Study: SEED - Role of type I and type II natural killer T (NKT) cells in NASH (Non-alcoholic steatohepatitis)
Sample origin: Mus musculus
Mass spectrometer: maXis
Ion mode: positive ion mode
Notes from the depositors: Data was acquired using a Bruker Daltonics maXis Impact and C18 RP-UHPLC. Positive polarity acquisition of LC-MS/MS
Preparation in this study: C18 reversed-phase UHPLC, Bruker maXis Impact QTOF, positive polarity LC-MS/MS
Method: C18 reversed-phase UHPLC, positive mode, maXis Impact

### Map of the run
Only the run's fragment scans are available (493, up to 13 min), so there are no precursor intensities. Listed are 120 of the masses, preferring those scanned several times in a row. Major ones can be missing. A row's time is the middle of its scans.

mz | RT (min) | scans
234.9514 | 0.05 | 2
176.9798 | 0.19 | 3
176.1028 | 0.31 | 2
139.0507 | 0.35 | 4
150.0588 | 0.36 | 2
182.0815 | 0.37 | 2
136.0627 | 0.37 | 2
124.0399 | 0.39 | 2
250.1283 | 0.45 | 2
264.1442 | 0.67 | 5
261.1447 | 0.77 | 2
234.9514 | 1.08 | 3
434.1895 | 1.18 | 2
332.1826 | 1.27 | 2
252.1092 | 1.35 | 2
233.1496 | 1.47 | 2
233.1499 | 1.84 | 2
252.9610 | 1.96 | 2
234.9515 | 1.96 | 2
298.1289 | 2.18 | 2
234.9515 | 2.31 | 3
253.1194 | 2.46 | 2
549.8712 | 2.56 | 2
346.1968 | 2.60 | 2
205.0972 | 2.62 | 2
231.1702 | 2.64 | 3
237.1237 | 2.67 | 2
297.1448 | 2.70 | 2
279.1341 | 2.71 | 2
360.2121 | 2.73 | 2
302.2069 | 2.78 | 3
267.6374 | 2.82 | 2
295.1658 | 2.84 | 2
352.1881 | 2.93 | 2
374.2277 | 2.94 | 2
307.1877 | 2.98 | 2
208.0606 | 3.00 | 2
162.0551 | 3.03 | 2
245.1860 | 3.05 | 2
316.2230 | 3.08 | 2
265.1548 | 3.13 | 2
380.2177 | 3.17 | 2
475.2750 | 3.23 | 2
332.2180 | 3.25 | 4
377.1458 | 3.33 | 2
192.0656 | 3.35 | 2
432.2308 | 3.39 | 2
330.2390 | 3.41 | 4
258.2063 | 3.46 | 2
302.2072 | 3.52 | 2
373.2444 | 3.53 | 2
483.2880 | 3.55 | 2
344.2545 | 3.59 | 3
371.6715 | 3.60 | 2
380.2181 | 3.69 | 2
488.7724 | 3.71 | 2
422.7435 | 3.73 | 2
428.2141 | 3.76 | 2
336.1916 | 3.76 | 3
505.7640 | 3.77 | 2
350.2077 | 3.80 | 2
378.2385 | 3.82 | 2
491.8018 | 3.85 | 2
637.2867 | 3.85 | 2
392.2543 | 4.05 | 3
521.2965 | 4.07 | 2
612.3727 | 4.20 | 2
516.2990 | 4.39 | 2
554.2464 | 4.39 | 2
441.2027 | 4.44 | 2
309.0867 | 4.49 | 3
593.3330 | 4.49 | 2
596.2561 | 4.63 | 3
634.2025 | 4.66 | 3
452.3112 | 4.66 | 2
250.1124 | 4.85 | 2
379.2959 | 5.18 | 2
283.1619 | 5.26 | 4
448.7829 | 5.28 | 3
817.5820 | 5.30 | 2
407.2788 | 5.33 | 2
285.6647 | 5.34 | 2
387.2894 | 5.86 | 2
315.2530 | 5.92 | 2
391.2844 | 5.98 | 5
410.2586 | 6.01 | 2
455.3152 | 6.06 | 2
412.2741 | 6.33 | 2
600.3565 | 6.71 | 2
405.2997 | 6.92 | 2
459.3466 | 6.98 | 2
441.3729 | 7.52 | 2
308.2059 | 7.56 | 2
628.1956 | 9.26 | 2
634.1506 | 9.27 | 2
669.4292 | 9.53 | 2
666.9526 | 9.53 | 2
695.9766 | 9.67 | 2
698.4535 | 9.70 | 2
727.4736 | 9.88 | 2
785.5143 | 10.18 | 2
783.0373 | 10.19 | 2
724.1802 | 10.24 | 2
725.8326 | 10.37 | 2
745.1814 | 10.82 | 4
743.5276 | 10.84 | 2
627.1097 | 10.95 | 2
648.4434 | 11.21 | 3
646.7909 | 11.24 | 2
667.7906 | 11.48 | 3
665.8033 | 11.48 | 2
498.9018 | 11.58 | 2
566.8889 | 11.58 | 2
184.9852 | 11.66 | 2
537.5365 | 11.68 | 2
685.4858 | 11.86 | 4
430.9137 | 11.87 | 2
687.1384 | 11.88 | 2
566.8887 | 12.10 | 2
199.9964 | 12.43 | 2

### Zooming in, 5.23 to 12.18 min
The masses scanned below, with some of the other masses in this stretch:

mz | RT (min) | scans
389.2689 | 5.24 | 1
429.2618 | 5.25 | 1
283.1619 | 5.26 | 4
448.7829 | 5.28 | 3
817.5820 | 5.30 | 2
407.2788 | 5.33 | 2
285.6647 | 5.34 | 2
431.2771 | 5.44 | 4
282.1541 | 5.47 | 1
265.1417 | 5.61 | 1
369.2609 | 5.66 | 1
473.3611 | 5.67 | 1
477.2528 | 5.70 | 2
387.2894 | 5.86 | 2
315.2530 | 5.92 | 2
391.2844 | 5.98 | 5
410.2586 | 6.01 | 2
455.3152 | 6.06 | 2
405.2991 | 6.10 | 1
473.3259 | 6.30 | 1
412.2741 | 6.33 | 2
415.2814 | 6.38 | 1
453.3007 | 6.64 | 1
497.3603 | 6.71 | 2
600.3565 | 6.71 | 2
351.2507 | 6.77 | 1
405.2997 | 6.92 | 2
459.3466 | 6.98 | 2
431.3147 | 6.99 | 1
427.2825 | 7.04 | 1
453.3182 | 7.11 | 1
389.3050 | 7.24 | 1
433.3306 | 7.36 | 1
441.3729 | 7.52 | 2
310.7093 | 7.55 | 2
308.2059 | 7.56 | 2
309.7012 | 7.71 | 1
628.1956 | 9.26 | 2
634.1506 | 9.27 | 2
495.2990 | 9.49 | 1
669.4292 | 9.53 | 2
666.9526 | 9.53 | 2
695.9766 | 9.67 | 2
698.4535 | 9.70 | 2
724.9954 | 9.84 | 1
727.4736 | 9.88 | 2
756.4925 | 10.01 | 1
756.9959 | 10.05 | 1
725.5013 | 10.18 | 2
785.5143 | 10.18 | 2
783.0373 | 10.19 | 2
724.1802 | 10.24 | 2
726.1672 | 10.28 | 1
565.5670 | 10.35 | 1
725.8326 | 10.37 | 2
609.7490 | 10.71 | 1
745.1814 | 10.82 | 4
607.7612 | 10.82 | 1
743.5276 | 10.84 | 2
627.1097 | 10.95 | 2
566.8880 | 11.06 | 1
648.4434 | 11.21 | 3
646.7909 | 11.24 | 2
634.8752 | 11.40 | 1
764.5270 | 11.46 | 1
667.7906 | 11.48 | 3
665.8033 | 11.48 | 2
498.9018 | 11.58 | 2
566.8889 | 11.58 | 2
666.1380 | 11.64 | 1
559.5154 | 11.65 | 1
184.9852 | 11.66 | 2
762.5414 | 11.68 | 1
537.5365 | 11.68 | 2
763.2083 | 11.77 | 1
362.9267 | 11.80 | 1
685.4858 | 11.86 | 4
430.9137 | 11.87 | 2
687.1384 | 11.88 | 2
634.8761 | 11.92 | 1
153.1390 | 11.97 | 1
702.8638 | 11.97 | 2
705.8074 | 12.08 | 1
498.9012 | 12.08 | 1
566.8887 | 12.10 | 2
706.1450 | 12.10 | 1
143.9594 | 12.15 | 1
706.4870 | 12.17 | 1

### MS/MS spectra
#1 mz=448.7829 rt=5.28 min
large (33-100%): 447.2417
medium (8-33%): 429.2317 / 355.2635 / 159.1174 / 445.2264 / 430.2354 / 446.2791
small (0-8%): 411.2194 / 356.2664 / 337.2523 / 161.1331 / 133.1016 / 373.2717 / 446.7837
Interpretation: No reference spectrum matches. Formula: undetermined. Small ions: 161.1331 C12H17+, 159.1174 C12H15+, 133.1016 C10H13+.

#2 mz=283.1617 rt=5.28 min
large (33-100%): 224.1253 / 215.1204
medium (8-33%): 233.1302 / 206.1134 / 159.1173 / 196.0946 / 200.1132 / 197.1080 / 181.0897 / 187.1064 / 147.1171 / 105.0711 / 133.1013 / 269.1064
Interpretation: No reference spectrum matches. Formula: undetermined.

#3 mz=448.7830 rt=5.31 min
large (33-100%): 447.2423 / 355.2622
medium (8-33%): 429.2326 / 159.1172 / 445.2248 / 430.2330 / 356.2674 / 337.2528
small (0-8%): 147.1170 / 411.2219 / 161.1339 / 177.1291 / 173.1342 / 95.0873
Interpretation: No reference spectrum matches. Formula: undetermined. Small ions: 159.1172 C12H15+, 147.1170 C11H15+.

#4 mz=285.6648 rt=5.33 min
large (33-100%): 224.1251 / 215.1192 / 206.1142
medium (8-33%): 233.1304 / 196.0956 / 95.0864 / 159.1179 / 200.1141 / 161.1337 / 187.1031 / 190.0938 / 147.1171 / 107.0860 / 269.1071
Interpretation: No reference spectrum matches. Formula: undetermined.

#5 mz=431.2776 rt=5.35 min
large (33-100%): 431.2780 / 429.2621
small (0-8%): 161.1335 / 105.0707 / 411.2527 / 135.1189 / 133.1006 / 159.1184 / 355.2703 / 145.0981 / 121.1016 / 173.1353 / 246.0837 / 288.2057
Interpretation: Tentative composition C24H40NaO5+.

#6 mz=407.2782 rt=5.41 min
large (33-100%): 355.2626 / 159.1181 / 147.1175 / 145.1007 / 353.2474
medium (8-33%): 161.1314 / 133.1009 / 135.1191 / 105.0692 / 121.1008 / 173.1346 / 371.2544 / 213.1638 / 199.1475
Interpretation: The ion is C24H39O5+. This scan alone may not settle the call.

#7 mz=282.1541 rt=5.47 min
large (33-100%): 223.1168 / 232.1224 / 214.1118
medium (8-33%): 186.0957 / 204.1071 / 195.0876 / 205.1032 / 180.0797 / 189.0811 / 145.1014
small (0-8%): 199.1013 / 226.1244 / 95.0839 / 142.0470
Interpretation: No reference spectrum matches. Formula: undetermined. Precursor loses C6H6 to 204.1071. Small ions: 145.1014 C11H13+.

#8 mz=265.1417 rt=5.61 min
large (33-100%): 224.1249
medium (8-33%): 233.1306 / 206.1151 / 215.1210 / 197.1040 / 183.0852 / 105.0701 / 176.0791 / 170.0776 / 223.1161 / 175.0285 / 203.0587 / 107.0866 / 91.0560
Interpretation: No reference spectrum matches. Formula: undetermined. Small ions: 105.0701 C8H9+.

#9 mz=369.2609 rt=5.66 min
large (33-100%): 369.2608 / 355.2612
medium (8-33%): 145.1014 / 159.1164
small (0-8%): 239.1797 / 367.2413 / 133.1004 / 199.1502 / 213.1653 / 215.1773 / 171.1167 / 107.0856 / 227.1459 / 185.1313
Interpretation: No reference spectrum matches. Formula: undetermined. Small ions: 171.1167 C13H15+, 145.1014 C11H13+, 107.0856 C8H11+.

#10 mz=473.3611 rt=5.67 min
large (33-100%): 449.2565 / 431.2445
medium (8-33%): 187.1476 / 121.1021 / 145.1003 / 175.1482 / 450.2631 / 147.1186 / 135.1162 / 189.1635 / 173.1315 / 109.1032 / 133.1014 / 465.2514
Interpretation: Tentative composition C30H49O4+.

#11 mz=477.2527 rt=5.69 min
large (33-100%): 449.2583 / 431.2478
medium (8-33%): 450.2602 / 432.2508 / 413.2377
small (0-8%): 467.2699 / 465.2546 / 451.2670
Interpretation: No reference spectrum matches. Formula: undetermined. Precursor loses CO to 449.2583, CH2O2 to 431.2478, CH2O2 + H2O to 413.2377.

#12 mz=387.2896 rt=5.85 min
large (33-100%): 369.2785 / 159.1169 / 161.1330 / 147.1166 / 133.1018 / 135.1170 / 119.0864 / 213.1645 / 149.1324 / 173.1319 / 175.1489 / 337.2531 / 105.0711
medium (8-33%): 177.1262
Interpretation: [M+H-2H2O]+ of C25H42O5; probably COC(=O)CCC(C)C1CCC2C3C(O)C(O)C4CC(O)CCC4(C)C3CCC12C or a near isomer.
Possible structures (probability):
COC(=O)CCC(C)C1CCC2C3C(O)C(O)C4CC(O)CCC4(C)C3CCC12C as [M+H-2H2O]+ 0.23
COC(=O)CCC(C)C1CCC2C3C(O)CC4(O)CC(O)CCC4(C)C3CCC12C as [M+H-2H2O]+ 0.08
COC(=O)CCC(C)C1CCC2C3CC(=O)C4CC(O)CCC4(C)C3CCC12C as [M+H-H2O]+ 0.04
not listed 0.65
Annotated peaks:
m/z 105.0711 C8H9+
m/z 119.0864 C9H11+
m/z 133.1018 C10H13+
m/z 135.1170 C10H15+
m/z 147.1166 C11H15+
m/z 149.1324 C11H17+
m/z 159.1169 C12H15+
m/z 161.1330 C12H17+
m/z 175.1489 C13H19+
m/z 213.1645 C16H21+
m/z 337.2531 C24H33O+
m/z 369.2785 C25H37O2+ loss of H2O

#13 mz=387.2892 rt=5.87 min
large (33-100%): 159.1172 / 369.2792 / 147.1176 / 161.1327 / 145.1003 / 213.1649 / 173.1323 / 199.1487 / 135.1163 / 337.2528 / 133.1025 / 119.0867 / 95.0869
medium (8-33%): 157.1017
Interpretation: [M+H-2H2O]+ of C25H42O5; probably COC(=O)CCC(C)C1CCC2C3C(O)C(O)C4CC(O)CCC4(C)C3CCC12C or a near isomer. Likely class: Steroids and steroid derivatives.
Possible structures (probability):
COC(=O)CCC(C)C1CCC2C3C(O)C(O)C4CC(O)CCC4(C)C3CCC12C as [M+H-2H2O]+ 0.23
COC(=O)CCC(C)C1CCC2C3C(O)CC4(O)CC(O)CCC4(C)C3CCC12C as [M+H-2H2O]+ 0.08
COC(=O)CCC(C)C1CCC2C3CC(=O)C4CC(O)CCC4(C)C3CCC12C as [M+H-H2O]+ 0.04
not listed 0.65
Annotated peaks:
m/z 119.0867 C9H11+
m/z 133.1025 C10H13+
m/z 135.1163 C10H15+
m/z 147.1176 C11H15+
m/z 157.1017 C12H13+
m/z 159.1172 C12H15+
m/z 161.1327 C12H17+
m/z 173.1323 C13H17+
m/z 199.1487 C15H19+
m/z 213.1649 C16H21+
m/z 337.2528 C24H33O+
m/z 369.2792 C25H37O2+ loss of H2O

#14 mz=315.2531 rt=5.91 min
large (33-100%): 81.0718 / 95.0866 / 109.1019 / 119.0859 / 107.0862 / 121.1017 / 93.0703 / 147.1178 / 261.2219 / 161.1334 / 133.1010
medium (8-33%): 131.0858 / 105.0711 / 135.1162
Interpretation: Ion C18H35O4+, likely [M+H]+ of C18H34O4; structure open.
Possible structures for C18H34O4 [M+H]+ (probability):
18-hydroxy-(9,10)-epoxy-octadecanoate, O=C(O)CCCCCCCC1OC1CCCCCCCCO 0.11
not listed 0.89
Annotated peaks:
m/z 93.0703 C7H9+
m/z 95.0866 C7H11+
m/z 105.0711 C8H9+
m/z 107.0862 C8H11+
m/z 109.1019 C8H13+
m/z 119.0859 C9H11+
m/z 121.1017 C9H13+
m/z 131.0858 C10H11+
m/z 133.1010 C10H13+
m/z 135.1162 C10H15+
m/z 147.1178 C11H15+
m/z 161.1334 C12H17+
m/z 261.2219 C18H29O+ loss of 3 H2O

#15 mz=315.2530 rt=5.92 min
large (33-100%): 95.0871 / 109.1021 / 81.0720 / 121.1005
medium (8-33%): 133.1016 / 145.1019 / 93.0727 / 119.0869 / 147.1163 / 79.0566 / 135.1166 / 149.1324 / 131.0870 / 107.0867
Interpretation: Ion C18H35O4+, likely [M+H]+ of C18H34O4; structure open.

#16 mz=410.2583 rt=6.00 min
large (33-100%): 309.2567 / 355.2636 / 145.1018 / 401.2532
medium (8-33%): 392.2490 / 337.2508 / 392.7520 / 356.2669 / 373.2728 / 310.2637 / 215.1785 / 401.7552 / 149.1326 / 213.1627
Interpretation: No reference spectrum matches. Formula: undetermined. Precursor loses H2O to 392.2490. Small ions: 149.1326 C11H17+, 145.1018 C11H13+.

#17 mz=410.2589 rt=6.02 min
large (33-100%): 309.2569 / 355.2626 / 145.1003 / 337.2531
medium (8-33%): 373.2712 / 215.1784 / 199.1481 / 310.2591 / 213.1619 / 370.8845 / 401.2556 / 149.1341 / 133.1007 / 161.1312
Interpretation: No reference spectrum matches. Formula: undetermined.

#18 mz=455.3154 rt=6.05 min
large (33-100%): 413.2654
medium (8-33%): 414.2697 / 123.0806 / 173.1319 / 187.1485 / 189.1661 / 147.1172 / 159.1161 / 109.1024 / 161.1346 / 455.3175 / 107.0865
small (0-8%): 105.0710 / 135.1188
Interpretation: The ion is C29H43O4+. This scan alone may not settle the call.

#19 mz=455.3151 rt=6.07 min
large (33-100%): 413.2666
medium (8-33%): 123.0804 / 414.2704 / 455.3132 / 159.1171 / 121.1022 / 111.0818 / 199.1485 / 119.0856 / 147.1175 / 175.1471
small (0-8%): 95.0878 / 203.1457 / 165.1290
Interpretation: The ion is C29H43O4+. This scan alone may not settle the call.

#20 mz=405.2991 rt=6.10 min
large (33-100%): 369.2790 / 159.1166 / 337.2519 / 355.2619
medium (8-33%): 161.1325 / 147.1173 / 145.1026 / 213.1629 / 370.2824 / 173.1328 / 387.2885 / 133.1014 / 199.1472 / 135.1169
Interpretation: Ion C25H41O4+, likely [M+H]+ of C25H40O4; structure open. Likely class: Steroids and steroid derivatives.
Possible structures for C25H40O4 [M+H]+ (probability):
COC(=O)CCC(C)C1CCC2C3C(=O)CC4CC(O)CCC4(C)C3CCC12C 0.24
COC(=O)CCC(C)C1CCC2C3CC(=O)C4CC(O)CCC4(C)C3CCC12C 0.08
not listed 0.68
Annotated peaks:
m/z 133.1014 C10H13+
m/z 135.1169 C10H15+
m/z 145.1026 C11H13+
m/z 147.1173 C11H15+
m/z 159.1166 C12H15+
m/z 161.1325 C12H17+
m/z 173.1328 C13H17+
m/z 369.2790 C25H37O2+ loss of 2 H2O

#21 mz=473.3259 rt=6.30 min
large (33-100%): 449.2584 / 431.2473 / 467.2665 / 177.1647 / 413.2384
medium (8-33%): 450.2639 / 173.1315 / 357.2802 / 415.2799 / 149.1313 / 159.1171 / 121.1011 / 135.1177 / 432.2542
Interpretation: The ion is C29H45O5+. This scan alone may not settle the call. Much of the strong signal is not assigned to this ion.

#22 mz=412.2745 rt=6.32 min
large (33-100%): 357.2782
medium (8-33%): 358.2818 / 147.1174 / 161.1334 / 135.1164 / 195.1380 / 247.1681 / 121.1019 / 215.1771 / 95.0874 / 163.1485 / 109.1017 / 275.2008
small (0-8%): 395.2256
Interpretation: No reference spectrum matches. Formula: undetermined. Small ions: 163.1485 C12H19+, 161.1334 C12H17+, 147.1174 C11H15+, 121.1019 C9H13+, 109.1017 C8H13+.

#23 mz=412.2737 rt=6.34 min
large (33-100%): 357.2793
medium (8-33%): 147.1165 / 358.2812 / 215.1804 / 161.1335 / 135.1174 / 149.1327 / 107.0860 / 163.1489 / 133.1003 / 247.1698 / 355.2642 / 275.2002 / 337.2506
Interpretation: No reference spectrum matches. Formula: undetermined. Small ions: 163.1489 C12H19+, 161.1335 C12H17+, 149.1327 C11H17+, 135.1174 C10H15+, 107.0860 C8H11+.

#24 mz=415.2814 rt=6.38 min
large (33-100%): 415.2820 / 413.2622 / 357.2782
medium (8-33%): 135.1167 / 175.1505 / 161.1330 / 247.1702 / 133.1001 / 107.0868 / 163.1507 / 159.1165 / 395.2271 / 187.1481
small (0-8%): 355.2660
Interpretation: The ion is C24H40NaO4+. This scan alone may not settle the call.
Annotated peaks:
m/z 107.0868 C8H11+
m/z 135.1167 C10H15+
m/z 159.1165 C12H15+
m/z 161.1330 C12H17+
m/z 187.1481 C14H19+
m/z 247.1702 C16H23O2+
m/z 357.2782 C22H38NaO2+ loss of C2H2O2
m/z 415.2820 precursor

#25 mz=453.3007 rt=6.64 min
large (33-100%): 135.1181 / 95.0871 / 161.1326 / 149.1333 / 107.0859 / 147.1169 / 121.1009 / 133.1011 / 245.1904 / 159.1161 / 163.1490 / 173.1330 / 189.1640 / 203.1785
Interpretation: Tentative composition C29H41O4+.
Annotated peaks:
m/z 107.0859 C8H11+
m/z 121.1009 C9H13+
m/z 133.1011 C10H13+
m/z 135.1181 C10H15+
m/z 147.1169 C11H15+
m/z 149.1333 C11H17+
m/z 161.1326 C12H17+
m/z 163.1490 C12H19+
m/z 173.1330 C13H17+
m/z 189.1640 C14H21+
m/z 245.1904 C17H25O+

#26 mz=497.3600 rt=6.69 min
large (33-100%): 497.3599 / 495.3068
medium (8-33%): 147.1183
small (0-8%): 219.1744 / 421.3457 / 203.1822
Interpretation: Tentative composition C30H50NaO4+. This scan alone may not settle the call.

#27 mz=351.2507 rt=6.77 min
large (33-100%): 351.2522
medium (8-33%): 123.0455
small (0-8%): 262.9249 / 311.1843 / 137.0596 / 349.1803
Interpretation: The ion is C19H36NaO4+. This ion alone may not settle the call.

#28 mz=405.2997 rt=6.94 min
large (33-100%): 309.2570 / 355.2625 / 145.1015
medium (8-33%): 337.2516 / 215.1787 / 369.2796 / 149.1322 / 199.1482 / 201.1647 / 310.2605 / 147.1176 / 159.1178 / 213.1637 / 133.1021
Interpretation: Tentatively methyl (3alpha)-3-hydroxy-12-oxocholan-24-oate, COC(=O)CCC(C)C1CCC2C3CCC4CC(O)CCC4(C)C3CC(=O)C12C (C25H40O4, [M+H]+).

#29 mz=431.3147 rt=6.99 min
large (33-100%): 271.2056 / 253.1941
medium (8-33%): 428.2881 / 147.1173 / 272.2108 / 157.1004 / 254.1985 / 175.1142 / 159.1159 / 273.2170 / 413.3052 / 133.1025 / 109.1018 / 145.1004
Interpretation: The ion is C27H43O4+. This scan alone may not settle the call.

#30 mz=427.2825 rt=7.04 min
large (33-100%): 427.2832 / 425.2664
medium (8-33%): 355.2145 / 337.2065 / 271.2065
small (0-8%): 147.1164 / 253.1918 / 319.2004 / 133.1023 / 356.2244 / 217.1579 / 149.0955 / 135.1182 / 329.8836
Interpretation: Tentative composition C25H40NaO4+. This ion alone may not settle the call.

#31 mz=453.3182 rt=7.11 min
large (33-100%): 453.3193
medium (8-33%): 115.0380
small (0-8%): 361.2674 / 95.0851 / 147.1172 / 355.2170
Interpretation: The ion is C24H46NaO6+. This scan alone may not settle the call.

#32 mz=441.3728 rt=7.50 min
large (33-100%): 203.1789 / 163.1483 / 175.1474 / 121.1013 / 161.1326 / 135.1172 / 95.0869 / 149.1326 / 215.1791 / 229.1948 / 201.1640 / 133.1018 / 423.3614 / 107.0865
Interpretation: The ion is C30H49O2+. Likely class: Prenol lipids.
Annotated peaks:
m/z 107.0865 C8H11+
m/z 121.1013 C9H13+
m/z 133.1018 C10H13+
m/z 135.1172 C10H15+
m/z 149.1326 C11H17+
m/z 161.1326 C12H17+
m/z 163.1483 C12H19+
m/z 201.1640 C15H21+
m/z 215.1791 C16H23+
m/z 229.1948 C17H25+

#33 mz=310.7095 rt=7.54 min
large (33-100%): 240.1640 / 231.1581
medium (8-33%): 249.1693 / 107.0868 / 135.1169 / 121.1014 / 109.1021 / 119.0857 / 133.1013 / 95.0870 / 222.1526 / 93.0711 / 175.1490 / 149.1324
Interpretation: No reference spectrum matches. Formula: undetermined.

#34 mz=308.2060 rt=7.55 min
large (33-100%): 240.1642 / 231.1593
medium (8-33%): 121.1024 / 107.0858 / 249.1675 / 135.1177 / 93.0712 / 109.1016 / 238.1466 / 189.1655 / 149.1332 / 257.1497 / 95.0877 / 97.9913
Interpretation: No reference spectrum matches. Formula: undetermined. Small ions: 149.1332 C11H17+, 135.1177 C10H15+, 109.1016 C8H13+, 107.0858 C8H11+.

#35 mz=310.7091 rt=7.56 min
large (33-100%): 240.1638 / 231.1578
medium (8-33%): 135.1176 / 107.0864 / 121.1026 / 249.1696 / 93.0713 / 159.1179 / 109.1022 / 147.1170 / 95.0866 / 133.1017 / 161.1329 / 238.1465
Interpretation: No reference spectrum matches. Formula: undetermined.

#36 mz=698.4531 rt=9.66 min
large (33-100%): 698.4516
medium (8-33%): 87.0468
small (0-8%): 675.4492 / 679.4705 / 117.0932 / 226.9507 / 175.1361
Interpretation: Likely siloxane background ion. This scan alone may not settle the call.

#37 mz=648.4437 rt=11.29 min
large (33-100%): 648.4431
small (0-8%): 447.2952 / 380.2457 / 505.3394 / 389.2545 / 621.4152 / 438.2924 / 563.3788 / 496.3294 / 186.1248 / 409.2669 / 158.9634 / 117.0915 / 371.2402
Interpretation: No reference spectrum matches. Formula: undetermined. Small ions: 117.0915 C6H13O2+.

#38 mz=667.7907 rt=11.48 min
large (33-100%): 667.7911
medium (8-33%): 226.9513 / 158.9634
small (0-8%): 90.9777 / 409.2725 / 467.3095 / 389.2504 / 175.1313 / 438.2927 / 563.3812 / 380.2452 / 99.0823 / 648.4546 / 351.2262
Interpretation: Likely inorganic or metal-containing ion. This scan alone may not settle the call.

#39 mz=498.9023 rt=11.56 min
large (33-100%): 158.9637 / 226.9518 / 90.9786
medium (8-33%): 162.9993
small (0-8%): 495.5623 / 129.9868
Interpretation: Likely salt cluster ion.

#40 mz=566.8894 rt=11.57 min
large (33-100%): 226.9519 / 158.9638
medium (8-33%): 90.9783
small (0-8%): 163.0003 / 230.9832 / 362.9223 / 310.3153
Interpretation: Likely salt cluster ion.

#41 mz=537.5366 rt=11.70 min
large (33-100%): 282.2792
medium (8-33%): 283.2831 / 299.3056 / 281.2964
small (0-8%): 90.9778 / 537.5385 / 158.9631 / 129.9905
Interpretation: Tentatively N-[2-(hexadecanoylamino)ethyl]hexadecanamide, CCCCCCCCCCCCCCCC(=O)NCCNC(=O)CCCCCCCCCCCCCCC or a related isomer (C34H68N2O2, [M+H]+). Likely class: Fatty Acyls.
Annotated peaks:
m/z 281.2964 C18H37N2+
m/z 282.2792 C18H36NO+
m/z 299.3056 C18H39N2O+
m/z 537.5385 precursor

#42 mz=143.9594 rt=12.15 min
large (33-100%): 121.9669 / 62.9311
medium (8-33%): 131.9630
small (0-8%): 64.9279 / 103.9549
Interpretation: Likely inorganic or metal-containing ion.

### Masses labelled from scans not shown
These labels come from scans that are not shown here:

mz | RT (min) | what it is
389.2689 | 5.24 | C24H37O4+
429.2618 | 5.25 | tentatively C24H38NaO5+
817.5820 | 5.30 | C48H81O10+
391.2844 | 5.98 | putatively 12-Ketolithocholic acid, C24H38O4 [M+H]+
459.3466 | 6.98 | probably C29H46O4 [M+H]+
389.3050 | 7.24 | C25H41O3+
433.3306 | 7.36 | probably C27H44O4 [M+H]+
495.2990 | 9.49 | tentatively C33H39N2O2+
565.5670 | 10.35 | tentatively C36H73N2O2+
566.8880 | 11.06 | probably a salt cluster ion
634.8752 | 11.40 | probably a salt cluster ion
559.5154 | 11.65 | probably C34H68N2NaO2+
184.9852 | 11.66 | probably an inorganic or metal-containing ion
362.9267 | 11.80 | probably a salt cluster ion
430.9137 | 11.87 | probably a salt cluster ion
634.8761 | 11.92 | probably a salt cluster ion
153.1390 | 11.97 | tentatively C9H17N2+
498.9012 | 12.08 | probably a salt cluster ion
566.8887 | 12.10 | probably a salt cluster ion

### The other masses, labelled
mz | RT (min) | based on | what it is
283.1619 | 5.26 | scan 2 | no label
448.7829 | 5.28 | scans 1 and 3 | no label
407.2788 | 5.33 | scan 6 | probably C24H39O5+
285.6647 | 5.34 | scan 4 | no label
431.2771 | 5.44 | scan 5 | tentatively C24H40NaO5+
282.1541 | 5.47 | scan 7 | no label
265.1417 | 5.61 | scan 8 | no label
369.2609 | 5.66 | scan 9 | no label
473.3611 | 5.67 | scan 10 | tentatively C30H49O4+
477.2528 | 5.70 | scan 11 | no label
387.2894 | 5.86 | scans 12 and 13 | likely COC(=O)CCC(C)C1CCC2C3C(O)C(O)C4CC(O)CCC4(C)C3CCC12C or an isomer, C25H42O5 [M+H-2H2O]+
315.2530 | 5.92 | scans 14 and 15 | probably C18H34O4 [M+H]+
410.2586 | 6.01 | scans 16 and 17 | no label
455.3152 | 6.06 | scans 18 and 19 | probably C29H43O4+
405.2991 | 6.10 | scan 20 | probably C25H40O4 [M+H]+
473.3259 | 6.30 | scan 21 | probably C29H45O5+ (the spectrum may be mixed)
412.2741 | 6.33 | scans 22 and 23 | no label
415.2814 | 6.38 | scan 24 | probably C24H40NaO4+
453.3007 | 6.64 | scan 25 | tentatively C29H41O4+
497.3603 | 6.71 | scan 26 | tentatively C30H50NaO4+
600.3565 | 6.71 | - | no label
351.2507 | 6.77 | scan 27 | probably C19H36NaO4+
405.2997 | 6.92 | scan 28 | tentatively methyl (3alpha)-3-hydroxy-12-oxocholan-24-oate, C25H40O4 [M+H]+
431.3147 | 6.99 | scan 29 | probably C27H43O4+
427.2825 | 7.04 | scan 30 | tentatively C25H40NaO4+
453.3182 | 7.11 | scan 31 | probably C24H46NaO6+
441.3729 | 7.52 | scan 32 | C30H49O2+
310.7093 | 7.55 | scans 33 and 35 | no label
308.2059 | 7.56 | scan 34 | no label
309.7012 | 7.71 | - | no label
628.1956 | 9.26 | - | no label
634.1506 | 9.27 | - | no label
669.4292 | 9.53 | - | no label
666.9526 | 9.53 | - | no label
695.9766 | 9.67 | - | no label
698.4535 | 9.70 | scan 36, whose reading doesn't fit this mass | no label
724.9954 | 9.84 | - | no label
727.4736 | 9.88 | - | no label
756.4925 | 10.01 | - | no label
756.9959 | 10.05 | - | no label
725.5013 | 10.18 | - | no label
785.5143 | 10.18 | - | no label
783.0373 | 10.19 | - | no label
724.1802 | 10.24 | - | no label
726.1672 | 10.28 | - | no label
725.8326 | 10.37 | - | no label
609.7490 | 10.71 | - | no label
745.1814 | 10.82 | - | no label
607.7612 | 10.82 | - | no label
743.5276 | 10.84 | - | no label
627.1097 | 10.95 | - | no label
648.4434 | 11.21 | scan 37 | no label
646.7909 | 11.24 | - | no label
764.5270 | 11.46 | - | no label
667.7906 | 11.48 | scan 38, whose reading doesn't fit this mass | no label
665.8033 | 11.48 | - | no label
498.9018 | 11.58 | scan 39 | probably a salt cluster ion
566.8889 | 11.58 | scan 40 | probably a salt cluster ion
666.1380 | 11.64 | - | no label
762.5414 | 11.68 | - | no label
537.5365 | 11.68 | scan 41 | tentatively N-[2-(hexadecanoylamino)ethyl]hexadecanamide or an isomer, C34H68N2O2 [M+H]+, usually a lab contaminant
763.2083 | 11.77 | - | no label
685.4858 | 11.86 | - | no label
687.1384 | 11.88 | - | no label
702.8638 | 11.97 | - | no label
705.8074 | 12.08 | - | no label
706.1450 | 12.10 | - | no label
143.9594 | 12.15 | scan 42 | probably an inorganic or metal-containing ion
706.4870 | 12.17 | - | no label